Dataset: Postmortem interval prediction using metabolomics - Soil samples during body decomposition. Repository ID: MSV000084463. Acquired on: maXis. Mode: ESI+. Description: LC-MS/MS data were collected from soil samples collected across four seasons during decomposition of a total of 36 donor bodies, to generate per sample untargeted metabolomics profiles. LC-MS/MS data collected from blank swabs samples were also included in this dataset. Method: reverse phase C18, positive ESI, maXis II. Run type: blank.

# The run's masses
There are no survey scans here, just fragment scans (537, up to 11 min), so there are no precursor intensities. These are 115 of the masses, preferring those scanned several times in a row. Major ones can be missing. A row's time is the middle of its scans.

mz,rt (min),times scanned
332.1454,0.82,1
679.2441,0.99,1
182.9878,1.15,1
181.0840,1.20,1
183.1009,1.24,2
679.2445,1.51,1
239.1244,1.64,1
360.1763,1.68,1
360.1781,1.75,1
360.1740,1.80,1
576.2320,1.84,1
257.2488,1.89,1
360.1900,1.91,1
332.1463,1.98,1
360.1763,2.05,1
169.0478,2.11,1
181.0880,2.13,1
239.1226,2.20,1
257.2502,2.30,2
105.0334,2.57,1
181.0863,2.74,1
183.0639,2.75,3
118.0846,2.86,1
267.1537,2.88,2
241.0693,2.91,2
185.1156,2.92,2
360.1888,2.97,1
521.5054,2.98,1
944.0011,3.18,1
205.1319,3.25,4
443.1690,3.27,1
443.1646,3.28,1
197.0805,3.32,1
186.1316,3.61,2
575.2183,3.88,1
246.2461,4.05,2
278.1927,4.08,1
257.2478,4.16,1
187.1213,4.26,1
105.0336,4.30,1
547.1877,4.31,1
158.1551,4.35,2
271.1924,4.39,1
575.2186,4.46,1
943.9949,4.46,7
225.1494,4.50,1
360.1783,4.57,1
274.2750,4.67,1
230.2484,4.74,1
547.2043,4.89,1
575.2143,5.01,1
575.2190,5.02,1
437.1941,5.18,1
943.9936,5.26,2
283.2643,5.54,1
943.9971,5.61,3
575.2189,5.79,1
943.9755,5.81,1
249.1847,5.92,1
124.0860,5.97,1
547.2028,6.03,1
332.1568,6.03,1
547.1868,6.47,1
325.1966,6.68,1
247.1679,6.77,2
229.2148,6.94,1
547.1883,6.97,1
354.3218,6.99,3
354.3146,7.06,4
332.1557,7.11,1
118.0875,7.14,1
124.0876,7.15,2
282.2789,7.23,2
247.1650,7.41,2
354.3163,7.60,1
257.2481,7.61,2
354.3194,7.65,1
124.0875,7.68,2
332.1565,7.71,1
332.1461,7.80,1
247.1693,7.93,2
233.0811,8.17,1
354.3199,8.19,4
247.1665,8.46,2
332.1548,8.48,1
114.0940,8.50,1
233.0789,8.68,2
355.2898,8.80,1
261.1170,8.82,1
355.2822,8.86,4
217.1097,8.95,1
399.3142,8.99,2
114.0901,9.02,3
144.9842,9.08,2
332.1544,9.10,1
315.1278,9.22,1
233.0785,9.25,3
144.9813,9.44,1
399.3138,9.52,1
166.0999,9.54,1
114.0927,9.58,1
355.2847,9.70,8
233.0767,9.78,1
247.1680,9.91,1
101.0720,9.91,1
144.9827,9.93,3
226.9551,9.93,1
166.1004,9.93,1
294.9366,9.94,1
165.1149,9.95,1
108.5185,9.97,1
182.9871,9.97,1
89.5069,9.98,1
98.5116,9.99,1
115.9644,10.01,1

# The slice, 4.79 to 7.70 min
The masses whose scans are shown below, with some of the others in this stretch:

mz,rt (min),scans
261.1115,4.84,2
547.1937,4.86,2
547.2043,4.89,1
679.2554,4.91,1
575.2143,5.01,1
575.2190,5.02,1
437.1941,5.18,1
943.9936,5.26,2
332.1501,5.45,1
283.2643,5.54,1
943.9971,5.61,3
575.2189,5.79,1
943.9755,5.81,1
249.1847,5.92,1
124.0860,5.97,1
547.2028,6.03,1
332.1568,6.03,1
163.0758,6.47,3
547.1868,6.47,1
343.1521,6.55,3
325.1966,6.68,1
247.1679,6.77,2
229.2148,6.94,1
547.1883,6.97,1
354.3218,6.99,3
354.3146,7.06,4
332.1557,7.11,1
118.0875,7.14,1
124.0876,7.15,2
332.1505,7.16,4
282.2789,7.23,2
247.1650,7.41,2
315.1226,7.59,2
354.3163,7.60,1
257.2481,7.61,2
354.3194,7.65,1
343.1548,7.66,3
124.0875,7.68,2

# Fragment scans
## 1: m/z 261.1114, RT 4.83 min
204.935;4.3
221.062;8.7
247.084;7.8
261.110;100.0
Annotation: Ion formula probably C13H18NaO4+. Another ion of the same compound would help confirm this.

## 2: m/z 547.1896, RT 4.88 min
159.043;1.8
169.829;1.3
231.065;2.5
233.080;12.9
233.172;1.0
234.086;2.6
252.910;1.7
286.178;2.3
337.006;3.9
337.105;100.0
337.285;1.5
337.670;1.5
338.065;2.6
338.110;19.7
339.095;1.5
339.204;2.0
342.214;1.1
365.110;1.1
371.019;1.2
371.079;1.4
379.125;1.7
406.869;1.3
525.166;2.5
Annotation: Tentative formulas, best first: C26H31N2O11+ 0.11. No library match.

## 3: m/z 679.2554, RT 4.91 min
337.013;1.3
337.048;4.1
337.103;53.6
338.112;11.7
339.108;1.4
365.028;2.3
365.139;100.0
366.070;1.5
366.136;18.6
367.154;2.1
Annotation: Tentative formulas, best first: C33H43O15+ 0.41; C31H44NaO15+ 0.08. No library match.

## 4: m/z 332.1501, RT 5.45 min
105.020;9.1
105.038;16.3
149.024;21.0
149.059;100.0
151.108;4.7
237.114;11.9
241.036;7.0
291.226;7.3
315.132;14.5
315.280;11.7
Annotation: The ion is C18H22NO5+. This scan alone may not settle the call. (p = 0.93).
Peaks:
237.114 C13H17O4+
149.059 C9H9O2+
149.024 C8H5O3+

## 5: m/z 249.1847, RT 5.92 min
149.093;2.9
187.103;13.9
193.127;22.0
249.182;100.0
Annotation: Ion formula probably C16H25O2+. This scan alone may not settle the call.

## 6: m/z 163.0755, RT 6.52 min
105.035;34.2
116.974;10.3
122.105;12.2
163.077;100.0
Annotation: The ion is C10H11O2+. This scan alone may not settle the call. (p = 0.97).
Chance of each structure:
Benzoylacetone, CC(=O)CC(=O)c1ccccc1 as [M+H]+, p=0.21
Allyl benzoate, C=CCOC(=O)c1ccccc1 as [M+H]+, p=0.09
3-hydroxypropyl benzoate, O=C(OCCCO)c1ccccc1 as [M+H-H2O]+, p=0.08
none of these, p=0.62
Peaks:
163.077 C10H11O2+ (precursor)
105.035 C7H5O+

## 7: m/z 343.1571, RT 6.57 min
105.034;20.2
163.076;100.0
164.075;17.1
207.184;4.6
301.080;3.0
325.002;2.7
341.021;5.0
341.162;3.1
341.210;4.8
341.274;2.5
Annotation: [M+H]+ of C20H22O5; best candidate, uncertain: Di(propylene glycol) dibenzoate, CC(COCC(C)OC(=O)c1ccccc1)OC(=O)c1ccccc1. This scan alone may not settle the call. (p = 0.57).
Chance of each structure for C20H22O5 [M+H]+:
Di(propylene glycol) dibenzoate, CC(COCC(C)OC(=O)c1ccccc1)OC(=O)c1ccccc1, p=0.57
2-(2-benzoyloxypropoxy)propyl benzoate, CC(COC(=O)c1ccccc1)OCC(C)OC(=O)c1ccccc1, p=0.10
3-(3-benzoyloxypropoxy)propyl benzoate, O=C(OCCCOCCCOC(=O)c1ccccc1)c1ccccc1, p=0.09
2-(1-benzoyloxypropan-2-yloxy)propyl benzoate, CC(COC(=O)c1ccccc1)OC(C)COC(=O)c1ccccc1, p=0.08
none of these, p=0.16
Peaks:
163.076 C10H11O2+
105.034 C7H5O+

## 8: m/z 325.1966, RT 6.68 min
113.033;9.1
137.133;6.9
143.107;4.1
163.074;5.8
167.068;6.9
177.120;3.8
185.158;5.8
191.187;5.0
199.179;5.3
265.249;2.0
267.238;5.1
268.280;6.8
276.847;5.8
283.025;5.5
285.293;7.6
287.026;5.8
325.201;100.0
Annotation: The ion is C16H30NaO5+. Another ion of the same compound would help confirm this.

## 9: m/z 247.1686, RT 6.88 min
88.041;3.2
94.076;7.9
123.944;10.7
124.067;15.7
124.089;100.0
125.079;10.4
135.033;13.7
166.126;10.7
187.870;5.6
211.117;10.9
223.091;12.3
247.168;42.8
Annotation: Ion formula probably C12H19N6+. This scan alone may not settle the call. Much of the strong signal is not assigned to this ion.

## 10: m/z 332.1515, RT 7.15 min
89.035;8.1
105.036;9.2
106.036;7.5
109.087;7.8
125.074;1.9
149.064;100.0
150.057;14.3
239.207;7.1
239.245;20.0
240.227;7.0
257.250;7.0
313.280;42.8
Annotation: Ion formula probably C18H22NO5+. This scan alone may not settle the call. Much of the strong signal is not assigned to this ion.

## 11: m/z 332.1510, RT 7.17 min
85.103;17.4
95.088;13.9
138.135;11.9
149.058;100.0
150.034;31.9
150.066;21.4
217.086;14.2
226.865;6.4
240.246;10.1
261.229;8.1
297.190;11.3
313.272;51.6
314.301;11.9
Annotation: The ion is C18H22NO5+. This scan alone may not settle the call. (p = 0.97).
Peaks:
217.086 C13H13O3+
149.058 C9H9O2+

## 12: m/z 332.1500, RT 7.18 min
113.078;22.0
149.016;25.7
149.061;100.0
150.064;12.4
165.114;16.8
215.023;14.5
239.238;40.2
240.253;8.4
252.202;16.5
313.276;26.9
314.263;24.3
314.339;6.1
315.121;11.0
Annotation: The ion is C18H22NO5+. This scan alone may not settle the call.

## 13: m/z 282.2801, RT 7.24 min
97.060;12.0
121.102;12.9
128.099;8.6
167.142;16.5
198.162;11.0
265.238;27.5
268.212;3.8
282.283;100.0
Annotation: Ion formula probably C18H36NO+.

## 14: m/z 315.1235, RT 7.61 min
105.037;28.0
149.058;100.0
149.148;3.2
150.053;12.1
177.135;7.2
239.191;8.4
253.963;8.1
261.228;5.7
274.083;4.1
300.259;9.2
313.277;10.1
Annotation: [M+H]+ of C18H18O5; best candidate, uncertain: Diethylene glycol dibenzoate, O=C(OCCOCCOC(=O)c1ccccc1)c1ccccc1. This scan alone may not settle the call. (p = 0.52).
Chance of each structure for C18H18O5 [M+H]+:
Diethylene glycol dibenzoate, O=C(OCCOCCOC(=O)c1ccccc1)c1ccccc1, p=0.52
none of these, p=0.48
Peaks:
149.058 C9H9O2+

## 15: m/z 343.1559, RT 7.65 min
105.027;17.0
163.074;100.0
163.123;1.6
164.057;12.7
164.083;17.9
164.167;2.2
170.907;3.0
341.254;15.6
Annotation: [M+H]+ of C20H22O5; best candidate, uncertain: Di(propylene glycol) dibenzoate, CC(COCC(C)OC(=O)c1ccccc1)OC(=O)c1ccccc1. (p = 0.56). Likely class: Benzene and substituted derivatives. This scan alone may not settle the call.
Chance of each structure for C20H22O5 [M+H]+:
Di(propylene glycol) dibenzoate, CC(COCC(C)OC(=O)c1ccccc1)OC(=O)c1ccccc1, p=0.56
2-(2-benzoyloxypropoxy)propyl benzoate, CC(COC(=O)c1ccccc1)OCC(C)OC(=O)c1ccccc1, p=0.10
3-(3-benzoyloxypropoxy)propyl benzoate, O=C(OCCCOCCCOC(=O)c1ccccc1)c1ccccc1, p=0.09
2-(1-benzoyloxypropan-2-yloxy)propyl benzoate, CC(COC(=O)c1ccccc1)OC(C)COC(=O)c1ccccc1, p=0.08
none of these, p=0.17
Peaks:
163.074 C10H11O2+

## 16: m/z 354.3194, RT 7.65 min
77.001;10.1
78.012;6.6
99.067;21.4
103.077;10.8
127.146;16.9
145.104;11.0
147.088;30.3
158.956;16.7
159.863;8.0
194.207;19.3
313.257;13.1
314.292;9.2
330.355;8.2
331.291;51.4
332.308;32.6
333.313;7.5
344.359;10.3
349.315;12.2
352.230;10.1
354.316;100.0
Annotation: By mass alone: 127.146 C9H19+, 103.077 C5H11O2+. Formula: undetermined. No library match.

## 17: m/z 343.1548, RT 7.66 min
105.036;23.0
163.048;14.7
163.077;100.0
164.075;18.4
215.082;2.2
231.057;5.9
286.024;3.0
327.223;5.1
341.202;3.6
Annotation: [M+H]+ of C20H22O5; best candidate, uncertain: Di(propylene glycol) dibenzoate, CC(COCC(C)OC(=O)c1ccccc1)OC(=O)c1ccccc1. This scan alone may not settle the call. (p = 0.52).
Chance of each structure for C20H22O5 [M+H]+:
Di(propylene glycol) dibenzoate, CC(COCC(C)OC(=O)c1ccccc1)OC(=O)c1ccccc1, p=0.52
2-(2-benzoyloxypropoxy)propyl benzoate, CC(COC(=O)c1ccccc1)OCC(C)OC(=O)c1ccccc1, p=0.10
3-(3-benzoyloxypropoxy)propyl benzoate, O=C(OCCCOCCCOC(=O)c1ccccc1)c1ccccc1, p=0.09
3-(2-benzoyloxypropoxy)propyl benzoate, CC(COCCCOC(=O)c1ccccc1)OC(=O)c1ccccc1, p=0.03
none of these, p=0.26
Peaks:
163.077 C10H11O2+

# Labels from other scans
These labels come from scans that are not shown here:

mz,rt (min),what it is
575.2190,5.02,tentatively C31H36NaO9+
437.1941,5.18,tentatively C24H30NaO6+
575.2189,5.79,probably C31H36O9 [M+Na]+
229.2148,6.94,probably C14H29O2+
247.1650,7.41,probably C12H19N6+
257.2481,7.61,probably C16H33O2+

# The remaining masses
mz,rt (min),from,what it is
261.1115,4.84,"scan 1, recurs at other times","tentatively C13H18NaO4+ (perhaps background, or a peak's tail)"
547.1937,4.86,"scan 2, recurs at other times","no label (perhaps background, or a peak's tail)"
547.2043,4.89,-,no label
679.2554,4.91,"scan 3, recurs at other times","no label (perhaps background, or a peak's tail)"
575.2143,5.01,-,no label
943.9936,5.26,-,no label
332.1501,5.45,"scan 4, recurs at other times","probably C18H22NO5+ (perhaps background, or a peak's tail)"
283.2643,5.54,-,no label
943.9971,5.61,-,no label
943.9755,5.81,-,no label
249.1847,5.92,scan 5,tentatively C16H25O2+
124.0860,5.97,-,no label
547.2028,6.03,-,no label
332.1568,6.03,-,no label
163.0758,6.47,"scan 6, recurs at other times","probably C10H11O2+ (perhaps background, or a peak's tail)"
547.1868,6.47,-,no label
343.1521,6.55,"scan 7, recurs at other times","tentatively Di(propylene glycol) dibenzoate, C20H22O5 [M+H]+, usually a lab contaminant (perhaps background, or a peak's tail)"
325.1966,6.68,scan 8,probably C16H30NaO5+
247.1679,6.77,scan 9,tentatively C12H19N6+ (the spectrum may be mixed)
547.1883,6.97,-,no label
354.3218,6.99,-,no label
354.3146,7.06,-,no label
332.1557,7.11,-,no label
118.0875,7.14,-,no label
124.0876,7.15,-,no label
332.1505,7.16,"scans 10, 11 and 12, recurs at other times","tentatively C18H22NO5+ (the spectrum may be mixed) (perhaps background, or a peak's tail)"
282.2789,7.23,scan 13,tentatively C18H36NO+
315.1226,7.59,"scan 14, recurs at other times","tentatively Diethylene glycol dibenzoate, C18H18O5 [M+H]+, usually a lab contaminant (perhaps background, or a peak's tail)"
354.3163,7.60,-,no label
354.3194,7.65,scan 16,no label
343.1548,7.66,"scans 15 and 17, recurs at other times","tentatively Di(propylene glycol) dibenzoate, C20H22O5 [M+H]+, usually a lab contaminant (perhaps background, or a peak's tail)"
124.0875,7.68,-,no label